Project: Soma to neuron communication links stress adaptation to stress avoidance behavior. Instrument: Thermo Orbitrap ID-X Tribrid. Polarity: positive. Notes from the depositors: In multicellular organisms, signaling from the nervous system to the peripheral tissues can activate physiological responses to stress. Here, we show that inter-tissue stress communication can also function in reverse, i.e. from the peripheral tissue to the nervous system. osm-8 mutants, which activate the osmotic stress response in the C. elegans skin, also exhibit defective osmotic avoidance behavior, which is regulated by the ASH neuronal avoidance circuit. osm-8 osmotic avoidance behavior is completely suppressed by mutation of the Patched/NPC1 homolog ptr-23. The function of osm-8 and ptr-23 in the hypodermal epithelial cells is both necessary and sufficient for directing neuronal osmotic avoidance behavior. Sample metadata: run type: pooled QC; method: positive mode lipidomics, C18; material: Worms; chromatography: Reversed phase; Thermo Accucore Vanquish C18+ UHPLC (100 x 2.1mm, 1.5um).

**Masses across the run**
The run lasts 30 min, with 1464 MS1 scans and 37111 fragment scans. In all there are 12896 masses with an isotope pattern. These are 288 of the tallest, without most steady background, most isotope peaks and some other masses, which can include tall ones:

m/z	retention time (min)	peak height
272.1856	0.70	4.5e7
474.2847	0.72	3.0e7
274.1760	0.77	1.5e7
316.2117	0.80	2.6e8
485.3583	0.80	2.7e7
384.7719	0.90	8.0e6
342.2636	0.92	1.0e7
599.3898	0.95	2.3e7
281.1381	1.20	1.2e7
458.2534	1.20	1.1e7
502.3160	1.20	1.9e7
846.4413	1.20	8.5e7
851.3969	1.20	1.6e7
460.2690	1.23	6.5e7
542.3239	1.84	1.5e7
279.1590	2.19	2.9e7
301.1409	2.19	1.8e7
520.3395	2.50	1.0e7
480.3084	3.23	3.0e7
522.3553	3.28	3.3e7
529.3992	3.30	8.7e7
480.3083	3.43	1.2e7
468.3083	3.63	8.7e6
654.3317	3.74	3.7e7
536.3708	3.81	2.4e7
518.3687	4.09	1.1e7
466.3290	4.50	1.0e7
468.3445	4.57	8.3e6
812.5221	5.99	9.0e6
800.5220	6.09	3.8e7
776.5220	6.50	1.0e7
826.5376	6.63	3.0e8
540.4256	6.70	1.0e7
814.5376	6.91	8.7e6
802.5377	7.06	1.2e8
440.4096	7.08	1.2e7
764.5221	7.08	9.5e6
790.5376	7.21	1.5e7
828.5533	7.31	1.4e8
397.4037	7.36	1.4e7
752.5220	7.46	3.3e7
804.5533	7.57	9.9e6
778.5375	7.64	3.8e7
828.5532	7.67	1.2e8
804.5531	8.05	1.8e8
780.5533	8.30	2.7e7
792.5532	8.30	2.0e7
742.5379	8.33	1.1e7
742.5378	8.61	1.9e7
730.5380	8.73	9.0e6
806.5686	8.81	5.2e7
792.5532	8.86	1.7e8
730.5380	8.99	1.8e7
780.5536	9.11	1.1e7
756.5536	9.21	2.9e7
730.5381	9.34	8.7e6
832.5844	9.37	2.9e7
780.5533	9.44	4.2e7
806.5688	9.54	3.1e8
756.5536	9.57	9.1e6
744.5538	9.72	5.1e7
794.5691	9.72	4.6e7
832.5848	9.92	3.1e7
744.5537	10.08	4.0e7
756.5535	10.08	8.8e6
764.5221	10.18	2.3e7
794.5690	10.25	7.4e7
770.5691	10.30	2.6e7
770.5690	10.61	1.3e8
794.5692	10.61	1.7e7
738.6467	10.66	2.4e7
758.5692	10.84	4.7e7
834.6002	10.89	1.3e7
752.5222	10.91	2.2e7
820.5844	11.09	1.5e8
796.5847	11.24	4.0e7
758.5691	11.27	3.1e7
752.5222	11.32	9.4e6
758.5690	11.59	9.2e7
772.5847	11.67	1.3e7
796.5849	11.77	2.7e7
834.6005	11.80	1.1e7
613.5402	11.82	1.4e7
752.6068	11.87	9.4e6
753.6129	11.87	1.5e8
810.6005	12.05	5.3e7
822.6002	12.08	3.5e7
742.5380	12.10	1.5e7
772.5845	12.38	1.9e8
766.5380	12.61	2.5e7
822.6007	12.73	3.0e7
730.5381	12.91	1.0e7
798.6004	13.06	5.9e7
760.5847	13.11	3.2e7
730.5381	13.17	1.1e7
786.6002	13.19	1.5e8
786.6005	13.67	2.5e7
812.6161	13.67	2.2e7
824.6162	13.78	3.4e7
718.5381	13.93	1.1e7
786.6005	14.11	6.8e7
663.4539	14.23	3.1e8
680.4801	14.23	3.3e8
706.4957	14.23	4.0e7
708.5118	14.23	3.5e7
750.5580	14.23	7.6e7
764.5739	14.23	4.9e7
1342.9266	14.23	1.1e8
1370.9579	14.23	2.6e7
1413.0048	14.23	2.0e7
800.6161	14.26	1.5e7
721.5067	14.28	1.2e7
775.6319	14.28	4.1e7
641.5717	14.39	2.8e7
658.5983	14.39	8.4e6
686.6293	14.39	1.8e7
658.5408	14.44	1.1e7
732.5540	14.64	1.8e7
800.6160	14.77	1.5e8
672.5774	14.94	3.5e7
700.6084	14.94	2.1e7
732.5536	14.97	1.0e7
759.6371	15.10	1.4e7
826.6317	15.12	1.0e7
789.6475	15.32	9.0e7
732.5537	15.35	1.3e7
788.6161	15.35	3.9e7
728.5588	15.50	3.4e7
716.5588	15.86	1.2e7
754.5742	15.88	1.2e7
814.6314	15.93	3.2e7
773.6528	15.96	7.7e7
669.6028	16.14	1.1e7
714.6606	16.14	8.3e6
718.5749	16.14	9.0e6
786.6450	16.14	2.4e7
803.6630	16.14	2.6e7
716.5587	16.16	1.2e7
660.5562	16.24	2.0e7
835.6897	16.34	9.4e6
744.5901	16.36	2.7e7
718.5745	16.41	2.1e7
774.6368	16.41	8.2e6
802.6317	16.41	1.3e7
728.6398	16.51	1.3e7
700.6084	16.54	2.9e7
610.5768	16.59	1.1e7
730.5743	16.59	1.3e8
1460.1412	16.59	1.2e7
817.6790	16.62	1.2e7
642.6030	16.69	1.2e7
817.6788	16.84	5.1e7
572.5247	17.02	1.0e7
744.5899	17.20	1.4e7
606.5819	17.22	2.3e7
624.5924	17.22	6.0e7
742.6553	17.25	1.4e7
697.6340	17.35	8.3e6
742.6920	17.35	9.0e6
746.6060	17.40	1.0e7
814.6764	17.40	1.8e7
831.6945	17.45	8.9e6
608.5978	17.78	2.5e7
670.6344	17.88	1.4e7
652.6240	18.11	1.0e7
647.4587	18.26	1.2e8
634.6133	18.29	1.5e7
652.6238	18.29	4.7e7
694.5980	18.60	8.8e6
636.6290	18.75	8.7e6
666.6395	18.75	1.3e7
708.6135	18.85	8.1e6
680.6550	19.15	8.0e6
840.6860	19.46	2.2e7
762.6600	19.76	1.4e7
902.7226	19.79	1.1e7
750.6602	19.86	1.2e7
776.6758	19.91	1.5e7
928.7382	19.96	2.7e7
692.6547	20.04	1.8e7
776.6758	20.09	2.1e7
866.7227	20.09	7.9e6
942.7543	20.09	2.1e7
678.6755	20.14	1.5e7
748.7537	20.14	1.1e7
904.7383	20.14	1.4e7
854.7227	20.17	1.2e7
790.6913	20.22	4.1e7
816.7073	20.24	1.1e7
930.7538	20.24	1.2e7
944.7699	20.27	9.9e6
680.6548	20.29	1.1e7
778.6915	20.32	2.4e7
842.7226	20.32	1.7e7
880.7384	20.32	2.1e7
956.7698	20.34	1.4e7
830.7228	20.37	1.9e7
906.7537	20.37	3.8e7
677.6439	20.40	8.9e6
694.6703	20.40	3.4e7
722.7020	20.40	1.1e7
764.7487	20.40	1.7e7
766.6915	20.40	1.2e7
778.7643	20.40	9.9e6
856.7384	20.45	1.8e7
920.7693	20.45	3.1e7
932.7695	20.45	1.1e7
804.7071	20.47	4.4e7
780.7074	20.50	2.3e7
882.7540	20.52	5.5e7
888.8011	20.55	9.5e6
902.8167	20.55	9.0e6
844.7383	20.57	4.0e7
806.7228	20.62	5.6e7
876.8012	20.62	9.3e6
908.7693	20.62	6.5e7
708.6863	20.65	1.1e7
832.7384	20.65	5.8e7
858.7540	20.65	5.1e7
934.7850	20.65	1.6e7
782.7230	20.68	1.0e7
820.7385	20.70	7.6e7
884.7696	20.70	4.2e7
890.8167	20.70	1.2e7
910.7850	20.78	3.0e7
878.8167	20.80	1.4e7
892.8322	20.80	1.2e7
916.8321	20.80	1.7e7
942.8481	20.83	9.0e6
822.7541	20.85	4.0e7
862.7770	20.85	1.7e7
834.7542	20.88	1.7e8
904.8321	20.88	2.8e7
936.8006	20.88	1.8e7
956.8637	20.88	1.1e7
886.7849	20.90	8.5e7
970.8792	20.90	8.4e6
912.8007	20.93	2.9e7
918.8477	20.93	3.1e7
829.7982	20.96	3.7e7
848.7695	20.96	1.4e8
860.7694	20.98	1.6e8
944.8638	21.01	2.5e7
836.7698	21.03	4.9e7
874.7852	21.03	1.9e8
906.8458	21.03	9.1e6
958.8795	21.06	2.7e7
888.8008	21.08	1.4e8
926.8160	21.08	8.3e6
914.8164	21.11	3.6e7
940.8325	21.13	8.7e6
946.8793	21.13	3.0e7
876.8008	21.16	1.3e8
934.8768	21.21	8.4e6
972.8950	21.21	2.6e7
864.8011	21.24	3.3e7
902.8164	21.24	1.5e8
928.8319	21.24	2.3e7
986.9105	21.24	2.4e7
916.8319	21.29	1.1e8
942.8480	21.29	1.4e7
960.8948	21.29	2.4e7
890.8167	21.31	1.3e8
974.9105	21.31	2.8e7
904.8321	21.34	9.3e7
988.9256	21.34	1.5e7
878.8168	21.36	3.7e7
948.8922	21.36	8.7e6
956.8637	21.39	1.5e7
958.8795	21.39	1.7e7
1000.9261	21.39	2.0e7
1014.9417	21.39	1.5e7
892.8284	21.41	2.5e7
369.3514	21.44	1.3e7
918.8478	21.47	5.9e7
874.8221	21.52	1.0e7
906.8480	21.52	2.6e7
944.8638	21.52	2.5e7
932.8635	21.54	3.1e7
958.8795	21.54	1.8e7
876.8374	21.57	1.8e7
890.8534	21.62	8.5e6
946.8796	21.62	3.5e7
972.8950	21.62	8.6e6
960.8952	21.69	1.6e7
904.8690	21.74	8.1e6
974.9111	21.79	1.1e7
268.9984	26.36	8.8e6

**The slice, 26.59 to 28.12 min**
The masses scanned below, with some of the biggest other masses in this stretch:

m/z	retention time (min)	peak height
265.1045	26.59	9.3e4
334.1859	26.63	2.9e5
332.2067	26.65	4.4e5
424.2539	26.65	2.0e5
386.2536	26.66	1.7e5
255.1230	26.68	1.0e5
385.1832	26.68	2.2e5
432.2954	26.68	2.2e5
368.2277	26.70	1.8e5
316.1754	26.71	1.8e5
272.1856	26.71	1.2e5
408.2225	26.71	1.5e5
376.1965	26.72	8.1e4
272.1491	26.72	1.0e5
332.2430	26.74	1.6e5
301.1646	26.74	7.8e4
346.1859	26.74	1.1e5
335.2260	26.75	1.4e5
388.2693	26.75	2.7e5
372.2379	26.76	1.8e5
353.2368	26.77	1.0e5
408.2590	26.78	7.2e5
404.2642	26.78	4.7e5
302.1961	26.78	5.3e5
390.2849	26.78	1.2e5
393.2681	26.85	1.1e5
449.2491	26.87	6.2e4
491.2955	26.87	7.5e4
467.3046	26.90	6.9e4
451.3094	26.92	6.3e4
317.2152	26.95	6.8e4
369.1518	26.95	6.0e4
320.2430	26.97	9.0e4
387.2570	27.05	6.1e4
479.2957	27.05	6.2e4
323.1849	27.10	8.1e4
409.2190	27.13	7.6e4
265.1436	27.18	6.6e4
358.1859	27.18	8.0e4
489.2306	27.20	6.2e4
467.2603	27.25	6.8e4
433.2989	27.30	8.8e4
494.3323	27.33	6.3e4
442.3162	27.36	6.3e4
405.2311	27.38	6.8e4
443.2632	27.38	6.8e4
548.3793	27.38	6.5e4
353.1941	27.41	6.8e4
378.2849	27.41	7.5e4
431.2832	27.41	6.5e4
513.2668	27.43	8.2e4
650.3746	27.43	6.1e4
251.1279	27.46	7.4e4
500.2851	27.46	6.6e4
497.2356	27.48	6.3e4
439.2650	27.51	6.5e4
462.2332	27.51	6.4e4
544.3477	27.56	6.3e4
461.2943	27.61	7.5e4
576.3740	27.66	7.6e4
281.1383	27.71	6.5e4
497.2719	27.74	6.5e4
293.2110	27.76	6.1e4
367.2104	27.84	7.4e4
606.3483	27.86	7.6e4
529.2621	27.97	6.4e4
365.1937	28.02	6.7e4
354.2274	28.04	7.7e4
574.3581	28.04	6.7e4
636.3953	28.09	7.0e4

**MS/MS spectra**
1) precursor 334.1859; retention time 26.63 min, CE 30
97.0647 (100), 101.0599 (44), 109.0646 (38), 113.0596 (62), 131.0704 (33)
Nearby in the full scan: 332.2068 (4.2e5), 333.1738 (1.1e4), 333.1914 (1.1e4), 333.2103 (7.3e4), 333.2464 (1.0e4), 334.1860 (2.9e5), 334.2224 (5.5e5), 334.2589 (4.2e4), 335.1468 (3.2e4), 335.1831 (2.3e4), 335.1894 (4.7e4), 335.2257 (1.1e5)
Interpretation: The ion is C15H28NO7+. Confidence 0.91.
Assigned peaks:
- 131.0704 C6H11O3+
- 113.0596 C6H9O2+
- 109.0646 C7H9O+
- 101.0599 C5H9O2+
- 97.0647 C6H9O+

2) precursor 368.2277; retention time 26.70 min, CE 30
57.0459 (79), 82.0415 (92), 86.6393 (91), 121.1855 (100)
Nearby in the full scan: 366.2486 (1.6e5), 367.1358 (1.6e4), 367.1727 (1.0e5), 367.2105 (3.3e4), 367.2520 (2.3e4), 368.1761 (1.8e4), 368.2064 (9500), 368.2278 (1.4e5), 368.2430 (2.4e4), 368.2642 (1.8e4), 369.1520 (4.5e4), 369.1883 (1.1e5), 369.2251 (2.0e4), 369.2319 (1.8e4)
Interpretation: Ion formula probably C16H34NO8+. This ion alone may not settle the call. Some main peaks are unassigned, so the spectrum may be mixed.

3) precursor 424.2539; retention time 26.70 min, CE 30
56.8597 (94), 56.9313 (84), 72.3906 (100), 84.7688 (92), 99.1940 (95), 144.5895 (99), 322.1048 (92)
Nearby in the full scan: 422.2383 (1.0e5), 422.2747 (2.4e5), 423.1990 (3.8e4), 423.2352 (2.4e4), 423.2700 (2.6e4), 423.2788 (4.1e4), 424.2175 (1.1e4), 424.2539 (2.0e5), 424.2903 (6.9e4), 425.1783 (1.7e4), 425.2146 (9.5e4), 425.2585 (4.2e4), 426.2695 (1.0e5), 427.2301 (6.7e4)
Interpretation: Ion formula probably C19H38NO9+. This ion alone may not settle the call. Some main peaks are unassigned, so the spectrum may be mixed.

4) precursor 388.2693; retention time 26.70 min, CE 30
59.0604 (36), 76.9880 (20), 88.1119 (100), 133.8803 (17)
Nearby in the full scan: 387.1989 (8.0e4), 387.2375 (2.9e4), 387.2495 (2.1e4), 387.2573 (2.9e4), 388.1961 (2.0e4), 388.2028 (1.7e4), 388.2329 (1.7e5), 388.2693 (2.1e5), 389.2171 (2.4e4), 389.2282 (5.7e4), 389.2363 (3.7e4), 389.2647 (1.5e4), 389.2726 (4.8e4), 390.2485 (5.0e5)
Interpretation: Ion formula probably C20H38NO6+. A better scan would help confirm this. Confidence 0.77.
Assigned peaks:
- 88.1119 C5H14N+

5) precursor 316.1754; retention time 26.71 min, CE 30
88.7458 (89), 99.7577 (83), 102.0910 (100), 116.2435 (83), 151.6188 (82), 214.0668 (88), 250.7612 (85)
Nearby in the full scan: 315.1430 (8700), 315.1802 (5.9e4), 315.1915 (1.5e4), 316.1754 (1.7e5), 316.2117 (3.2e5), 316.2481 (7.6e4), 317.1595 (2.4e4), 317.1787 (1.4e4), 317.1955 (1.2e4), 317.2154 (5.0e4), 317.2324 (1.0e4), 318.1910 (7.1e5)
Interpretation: Ion formula probably C15H26NO6+. A better scan would help confirm this. Some main peaks are unassigned, so the spectrum may be mixed. The spectrum may be mixed.

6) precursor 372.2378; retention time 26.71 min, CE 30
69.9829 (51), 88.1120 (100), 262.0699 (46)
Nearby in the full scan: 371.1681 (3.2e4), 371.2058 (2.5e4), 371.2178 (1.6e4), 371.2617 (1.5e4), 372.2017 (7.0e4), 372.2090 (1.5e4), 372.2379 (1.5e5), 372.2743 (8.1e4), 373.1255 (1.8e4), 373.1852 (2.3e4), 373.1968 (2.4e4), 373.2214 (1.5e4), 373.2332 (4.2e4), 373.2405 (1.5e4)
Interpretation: Ion formula probably C19H34NO6+. This ion alone may not settle the call. Confidence 0.76. The spectrum may be mixed.
Assigned peaks:
- 88.1120 C5H14N+

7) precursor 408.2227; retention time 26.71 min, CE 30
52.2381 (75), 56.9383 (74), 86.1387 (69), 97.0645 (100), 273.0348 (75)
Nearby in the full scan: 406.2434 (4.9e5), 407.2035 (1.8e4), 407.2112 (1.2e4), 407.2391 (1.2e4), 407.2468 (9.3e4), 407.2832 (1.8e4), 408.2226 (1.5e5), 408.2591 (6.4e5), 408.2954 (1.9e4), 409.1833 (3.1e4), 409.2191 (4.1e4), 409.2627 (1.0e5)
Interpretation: Ion formula probably C18H34NO9+. This ion alone may not settle the call. Some main peaks are unassigned, so the spectrum may be mixed. The spectrum may be mixed.

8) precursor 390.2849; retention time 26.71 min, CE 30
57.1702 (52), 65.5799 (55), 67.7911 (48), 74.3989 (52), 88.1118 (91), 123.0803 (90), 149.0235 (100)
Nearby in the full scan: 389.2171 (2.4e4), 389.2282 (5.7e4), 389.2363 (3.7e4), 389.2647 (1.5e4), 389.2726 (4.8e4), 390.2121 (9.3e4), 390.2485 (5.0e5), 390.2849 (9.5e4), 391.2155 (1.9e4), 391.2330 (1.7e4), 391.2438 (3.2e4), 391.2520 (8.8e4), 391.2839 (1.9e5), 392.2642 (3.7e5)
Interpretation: Ion formula probably C20H40NO6+. This ion alone may not settle the call. Confidence 0.85. The spectrum may be mixed.
Assigned peaks:
- 149.0235 C8H5O3+
- 123.0803 C8H11O+
- 88.1118 C5H14N+

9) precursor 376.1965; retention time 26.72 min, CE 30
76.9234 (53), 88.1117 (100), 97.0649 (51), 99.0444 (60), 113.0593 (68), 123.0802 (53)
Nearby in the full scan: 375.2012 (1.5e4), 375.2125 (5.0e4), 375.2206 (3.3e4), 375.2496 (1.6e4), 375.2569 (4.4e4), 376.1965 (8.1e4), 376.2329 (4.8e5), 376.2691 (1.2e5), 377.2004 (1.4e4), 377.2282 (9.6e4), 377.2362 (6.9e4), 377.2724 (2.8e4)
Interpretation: Ion formula probably C17H30NO8+. Confidence 0.85. The spectrum may be mixed.
Assigned peaks:
- 123.0802 C8H11O+
- 113.0593 C6H9O2+
- 99.0444 C5H7O2+
- 97.0649 C6H9O+

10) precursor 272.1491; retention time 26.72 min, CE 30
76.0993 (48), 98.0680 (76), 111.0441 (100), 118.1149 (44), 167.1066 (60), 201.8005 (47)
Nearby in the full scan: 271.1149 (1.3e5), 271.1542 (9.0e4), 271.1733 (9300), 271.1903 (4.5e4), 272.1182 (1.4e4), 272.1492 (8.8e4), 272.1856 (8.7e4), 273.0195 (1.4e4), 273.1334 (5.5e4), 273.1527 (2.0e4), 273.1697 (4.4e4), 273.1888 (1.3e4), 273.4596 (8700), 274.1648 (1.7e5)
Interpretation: The ion is C13H22NO5+. A better scan would help confirm this. Some main peaks are unassigned, so the spectrum may be mixed. The spectrum may be mixed.

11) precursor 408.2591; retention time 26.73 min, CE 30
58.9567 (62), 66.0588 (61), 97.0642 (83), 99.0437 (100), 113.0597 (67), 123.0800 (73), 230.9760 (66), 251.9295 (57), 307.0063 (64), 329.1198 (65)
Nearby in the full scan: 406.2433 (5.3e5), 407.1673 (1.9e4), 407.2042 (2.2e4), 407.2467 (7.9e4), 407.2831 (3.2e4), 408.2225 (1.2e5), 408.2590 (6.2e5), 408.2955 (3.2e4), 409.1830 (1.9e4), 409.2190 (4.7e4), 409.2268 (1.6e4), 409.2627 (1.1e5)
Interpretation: Ion formula probably C19H38NO8+. A better scan would help confirm this. Some main peaks are unassigned, so the spectrum may be mixed.

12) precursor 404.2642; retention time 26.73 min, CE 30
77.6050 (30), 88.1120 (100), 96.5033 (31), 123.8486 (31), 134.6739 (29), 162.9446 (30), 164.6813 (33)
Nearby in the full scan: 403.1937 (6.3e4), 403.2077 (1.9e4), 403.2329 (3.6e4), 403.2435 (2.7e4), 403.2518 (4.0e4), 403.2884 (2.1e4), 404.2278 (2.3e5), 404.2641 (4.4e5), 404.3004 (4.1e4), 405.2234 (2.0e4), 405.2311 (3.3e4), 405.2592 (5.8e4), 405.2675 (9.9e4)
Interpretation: Ion formula probably C20H38NO7+. This ion alone may not settle the call. Some main peaks are unassigned, so the spectrum may be mixed.

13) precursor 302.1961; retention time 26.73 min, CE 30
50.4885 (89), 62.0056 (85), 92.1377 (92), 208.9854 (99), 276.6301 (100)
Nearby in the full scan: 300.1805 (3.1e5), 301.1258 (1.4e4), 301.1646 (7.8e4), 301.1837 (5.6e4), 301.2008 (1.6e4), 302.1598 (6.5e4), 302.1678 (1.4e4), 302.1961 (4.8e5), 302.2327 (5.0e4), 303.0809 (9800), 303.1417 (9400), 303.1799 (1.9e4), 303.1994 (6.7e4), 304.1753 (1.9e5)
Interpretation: Ion formula probably C15H28NO5+. A better scan would help confirm this. Some main peaks are unassigned, so the spectrum may be mixed.

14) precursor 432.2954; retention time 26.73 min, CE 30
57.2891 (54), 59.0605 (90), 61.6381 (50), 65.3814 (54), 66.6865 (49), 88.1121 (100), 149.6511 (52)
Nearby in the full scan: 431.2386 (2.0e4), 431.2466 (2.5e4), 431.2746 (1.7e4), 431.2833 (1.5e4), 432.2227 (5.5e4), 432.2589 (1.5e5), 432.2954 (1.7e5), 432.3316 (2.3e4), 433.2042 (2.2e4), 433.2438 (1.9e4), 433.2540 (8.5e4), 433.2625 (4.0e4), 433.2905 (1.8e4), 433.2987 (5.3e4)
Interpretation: Ion formula probably C22H42NO7+. A better scan would help confirm this. Some main peaks are unassigned, so the spectrum may be mixed. The spectrum may be mixed.

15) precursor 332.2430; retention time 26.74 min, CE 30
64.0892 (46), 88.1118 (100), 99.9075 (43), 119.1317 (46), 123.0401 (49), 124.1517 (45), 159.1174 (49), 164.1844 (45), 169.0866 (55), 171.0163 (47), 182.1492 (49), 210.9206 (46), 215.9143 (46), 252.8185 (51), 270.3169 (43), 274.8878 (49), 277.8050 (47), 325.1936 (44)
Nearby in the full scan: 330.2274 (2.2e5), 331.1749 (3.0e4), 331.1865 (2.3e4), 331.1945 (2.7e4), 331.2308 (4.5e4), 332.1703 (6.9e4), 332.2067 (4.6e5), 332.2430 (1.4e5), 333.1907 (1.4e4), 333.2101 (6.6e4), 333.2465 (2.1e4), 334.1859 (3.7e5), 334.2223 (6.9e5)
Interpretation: Ion formula probably C17H34NO5+. Some main peaks are unassigned, so the spectrum may be mixed. The spectrum may be mixed.

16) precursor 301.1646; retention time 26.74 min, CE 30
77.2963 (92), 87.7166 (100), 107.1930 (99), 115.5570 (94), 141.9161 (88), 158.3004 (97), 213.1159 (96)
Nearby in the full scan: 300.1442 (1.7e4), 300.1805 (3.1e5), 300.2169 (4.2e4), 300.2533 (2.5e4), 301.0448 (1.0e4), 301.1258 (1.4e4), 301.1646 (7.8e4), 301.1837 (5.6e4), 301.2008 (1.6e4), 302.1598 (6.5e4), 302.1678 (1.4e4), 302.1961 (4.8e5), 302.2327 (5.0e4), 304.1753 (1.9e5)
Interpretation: The ion is C15H25O6+. This ion alone may not settle the call. Some main peaks are unassigned, so the spectrum may be mixed. The spectrum may be mixed.

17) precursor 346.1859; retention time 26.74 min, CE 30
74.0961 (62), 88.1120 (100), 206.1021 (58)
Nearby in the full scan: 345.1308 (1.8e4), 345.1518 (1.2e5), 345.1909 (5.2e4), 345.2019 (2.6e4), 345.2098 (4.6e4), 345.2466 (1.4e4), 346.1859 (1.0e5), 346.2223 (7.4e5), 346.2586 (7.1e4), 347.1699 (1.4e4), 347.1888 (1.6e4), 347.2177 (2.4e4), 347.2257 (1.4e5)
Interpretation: Ion formula probably C16H28NO7+. Confidence 0.89. The spectrum may be mixed.
Assigned peaks:
- 206.1021 C8H16NO5+
- 88.1120 C5H14N+
- 74.0961 C4H12N+
Chance of each structure for C16H24O7 [M+NH4]+:
- Rhododendrin, CC(CCc1ccc(O)cc1)OC1OC(CO)C(O)C(O)C1O, p=17%
- not listed, p=83%

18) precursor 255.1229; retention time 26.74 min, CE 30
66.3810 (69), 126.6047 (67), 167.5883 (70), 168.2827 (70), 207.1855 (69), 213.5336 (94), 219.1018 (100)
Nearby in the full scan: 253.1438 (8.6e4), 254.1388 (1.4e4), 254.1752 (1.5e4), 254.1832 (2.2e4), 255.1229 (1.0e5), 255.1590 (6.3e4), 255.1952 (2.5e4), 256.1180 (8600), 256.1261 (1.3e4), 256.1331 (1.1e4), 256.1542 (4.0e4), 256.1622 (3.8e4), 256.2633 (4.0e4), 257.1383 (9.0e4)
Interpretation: Ion formula probably C13H19O5+. This ion alone may not settle the call. Some main peaks are unassigned, so the spectrum may be mixed.

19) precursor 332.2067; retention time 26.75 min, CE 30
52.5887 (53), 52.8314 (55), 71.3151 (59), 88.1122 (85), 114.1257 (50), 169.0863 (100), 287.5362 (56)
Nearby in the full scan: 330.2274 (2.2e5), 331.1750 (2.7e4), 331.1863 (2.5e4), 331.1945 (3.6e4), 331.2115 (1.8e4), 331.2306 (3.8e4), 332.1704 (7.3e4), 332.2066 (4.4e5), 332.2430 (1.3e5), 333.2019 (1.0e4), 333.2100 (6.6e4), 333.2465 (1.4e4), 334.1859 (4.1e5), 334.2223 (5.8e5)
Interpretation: Ion formula probably C16H30NO6+. A better scan would help confirm this. Some main peaks are unassigned, so the spectrum may be mixed.

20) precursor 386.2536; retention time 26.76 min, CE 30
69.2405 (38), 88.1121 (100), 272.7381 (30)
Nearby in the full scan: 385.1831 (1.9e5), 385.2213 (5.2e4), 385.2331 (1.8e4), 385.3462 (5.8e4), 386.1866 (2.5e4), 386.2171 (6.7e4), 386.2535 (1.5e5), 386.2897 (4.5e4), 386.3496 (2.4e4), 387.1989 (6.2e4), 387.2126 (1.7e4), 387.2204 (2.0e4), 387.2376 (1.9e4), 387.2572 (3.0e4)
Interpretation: Ion formula probably C20H36NO6+. A better scan would help confirm this. Confidence 0.77. The spectrum may be mixed.
Assigned peaks:
- 88.1121 C5H14N+

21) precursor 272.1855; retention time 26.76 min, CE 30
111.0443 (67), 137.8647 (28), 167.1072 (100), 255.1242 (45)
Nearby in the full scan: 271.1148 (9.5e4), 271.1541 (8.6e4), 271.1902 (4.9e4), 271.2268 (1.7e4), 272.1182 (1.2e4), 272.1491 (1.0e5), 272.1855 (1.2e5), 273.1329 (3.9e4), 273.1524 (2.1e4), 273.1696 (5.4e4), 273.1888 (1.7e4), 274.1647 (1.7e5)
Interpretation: The ion is C14H26NO4+. Confidence 0.90.
Assigned peaks:
- 167.1072 C10H15O2+
- 111.0443 C6H7O2+

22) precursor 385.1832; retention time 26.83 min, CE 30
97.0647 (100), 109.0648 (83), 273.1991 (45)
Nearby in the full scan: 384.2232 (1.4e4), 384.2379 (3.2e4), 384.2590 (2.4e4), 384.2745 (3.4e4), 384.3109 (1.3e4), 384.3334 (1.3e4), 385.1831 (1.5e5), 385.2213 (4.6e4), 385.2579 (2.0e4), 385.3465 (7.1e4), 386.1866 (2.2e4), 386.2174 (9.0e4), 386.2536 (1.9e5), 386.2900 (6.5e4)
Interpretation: Likely formula C17H30O8 ([M+Na]+, ion C17H30NaO8+). This ion alone may not settle the call. Confidence 0.90.
Assigned peaks:
- 109.0648 C7H9O+
- 97.0647 C6H9O+

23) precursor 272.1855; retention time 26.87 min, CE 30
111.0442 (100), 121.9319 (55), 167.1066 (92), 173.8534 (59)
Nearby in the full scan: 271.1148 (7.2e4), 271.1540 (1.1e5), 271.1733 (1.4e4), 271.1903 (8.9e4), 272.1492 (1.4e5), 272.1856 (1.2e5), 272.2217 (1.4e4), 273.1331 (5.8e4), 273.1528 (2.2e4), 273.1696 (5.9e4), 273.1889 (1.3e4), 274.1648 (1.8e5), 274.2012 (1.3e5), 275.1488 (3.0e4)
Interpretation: Ion formula probably C14H26NO4+. Confidence 0.79. The spectrum may be mixed.
Assigned peaks:
- 167.1066 C10H15O2+
- 111.0442 C6H7O2+

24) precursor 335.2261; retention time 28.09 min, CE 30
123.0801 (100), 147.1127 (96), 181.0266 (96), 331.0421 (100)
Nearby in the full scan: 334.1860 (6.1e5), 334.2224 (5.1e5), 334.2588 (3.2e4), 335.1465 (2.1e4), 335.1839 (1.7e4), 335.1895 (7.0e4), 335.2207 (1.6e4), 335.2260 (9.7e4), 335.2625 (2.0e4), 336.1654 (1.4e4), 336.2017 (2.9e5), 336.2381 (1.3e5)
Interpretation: Ion formula probably C16H32NO6+. The selected precursor is its M+1 isotope peak. The spectrum may be mixed.

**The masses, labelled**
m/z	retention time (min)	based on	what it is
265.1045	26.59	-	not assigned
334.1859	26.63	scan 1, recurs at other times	C15H28NO7+ (perhaps background, or a peak's tail)
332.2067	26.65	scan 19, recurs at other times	tentatively C16H30NO6+ (the spectrum may be mixed) (perhaps background, or a peak's tail)
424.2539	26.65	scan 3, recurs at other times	tentatively C19H38NO9+ (the spectrum may be mixed) (perhaps background, or a peak's tail)
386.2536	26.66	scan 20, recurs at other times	tentatively C20H36NO6+ (the spectrum may be mixed) (perhaps background, or a peak's tail)
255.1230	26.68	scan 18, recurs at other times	tentatively C13H19O5+ (the spectrum may be mixed) (perhaps background, or a peak's tail)
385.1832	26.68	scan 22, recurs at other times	probably C17H30O8 [M+Na]+ (perhaps background, or a peak's tail)
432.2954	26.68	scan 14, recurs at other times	tentatively C22H42NO7+ (the spectrum may be mixed) (perhaps background, or a peak's tail)
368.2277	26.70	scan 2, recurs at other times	tentatively C16H34NO8+ (the spectrum may be mixed) (perhaps background, or a peak's tail)
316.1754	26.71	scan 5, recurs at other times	tentatively C15H26NO6+ (the spectrum may be mixed) (perhaps background, or a peak's tail)
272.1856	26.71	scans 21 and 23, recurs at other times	C14H26NO4+ (perhaps background, or a peak's tail)
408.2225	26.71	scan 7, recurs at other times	tentatively C18H34NO9+ (the spectrum may be mixed) (perhaps background, or a peak's tail)
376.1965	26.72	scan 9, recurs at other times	tentatively C17H30NO8+ (the spectrum may be mixed) (perhaps background, or a peak's tail)
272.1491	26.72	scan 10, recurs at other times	probably C13H22NO5+ (the spectrum may be mixed) (perhaps background, or a peak's tail)
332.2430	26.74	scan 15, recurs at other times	tentatively C17H34NO5+ (the spectrum may be mixed) (perhaps background, or a peak's tail)
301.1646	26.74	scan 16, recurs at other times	probably C15H25O6+ (the spectrum may be mixed) (perhaps background, or a peak's tail)
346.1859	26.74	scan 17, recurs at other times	tentatively C16H28NO7+ (the spectrum may be mixed) (perhaps background, or a peak's tail)
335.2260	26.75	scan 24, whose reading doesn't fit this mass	not assigned
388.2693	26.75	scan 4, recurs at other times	tentatively C20H38NO6+ (perhaps background, or a peak's tail)
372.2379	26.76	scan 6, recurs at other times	tentatively C19H34NO6+ (the spectrum may be mixed) (perhaps background, or a peak's tail)
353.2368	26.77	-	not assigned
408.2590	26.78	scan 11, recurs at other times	tentatively C19H38NO8+ (the spectrum may be mixed) (perhaps background, or a peak's tail)
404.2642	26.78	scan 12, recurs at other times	tentatively C20H38NO7+ (the spectrum may be mixed) (perhaps background, or a peak's tail)
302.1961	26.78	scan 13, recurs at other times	tentatively C15H28NO5+ (the spectrum may be mixed) (perhaps background, or a peak's tail)
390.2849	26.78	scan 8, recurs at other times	tentatively C20H40NO6+ (the spectrum may be mixed) (perhaps background, or a peak's tail)
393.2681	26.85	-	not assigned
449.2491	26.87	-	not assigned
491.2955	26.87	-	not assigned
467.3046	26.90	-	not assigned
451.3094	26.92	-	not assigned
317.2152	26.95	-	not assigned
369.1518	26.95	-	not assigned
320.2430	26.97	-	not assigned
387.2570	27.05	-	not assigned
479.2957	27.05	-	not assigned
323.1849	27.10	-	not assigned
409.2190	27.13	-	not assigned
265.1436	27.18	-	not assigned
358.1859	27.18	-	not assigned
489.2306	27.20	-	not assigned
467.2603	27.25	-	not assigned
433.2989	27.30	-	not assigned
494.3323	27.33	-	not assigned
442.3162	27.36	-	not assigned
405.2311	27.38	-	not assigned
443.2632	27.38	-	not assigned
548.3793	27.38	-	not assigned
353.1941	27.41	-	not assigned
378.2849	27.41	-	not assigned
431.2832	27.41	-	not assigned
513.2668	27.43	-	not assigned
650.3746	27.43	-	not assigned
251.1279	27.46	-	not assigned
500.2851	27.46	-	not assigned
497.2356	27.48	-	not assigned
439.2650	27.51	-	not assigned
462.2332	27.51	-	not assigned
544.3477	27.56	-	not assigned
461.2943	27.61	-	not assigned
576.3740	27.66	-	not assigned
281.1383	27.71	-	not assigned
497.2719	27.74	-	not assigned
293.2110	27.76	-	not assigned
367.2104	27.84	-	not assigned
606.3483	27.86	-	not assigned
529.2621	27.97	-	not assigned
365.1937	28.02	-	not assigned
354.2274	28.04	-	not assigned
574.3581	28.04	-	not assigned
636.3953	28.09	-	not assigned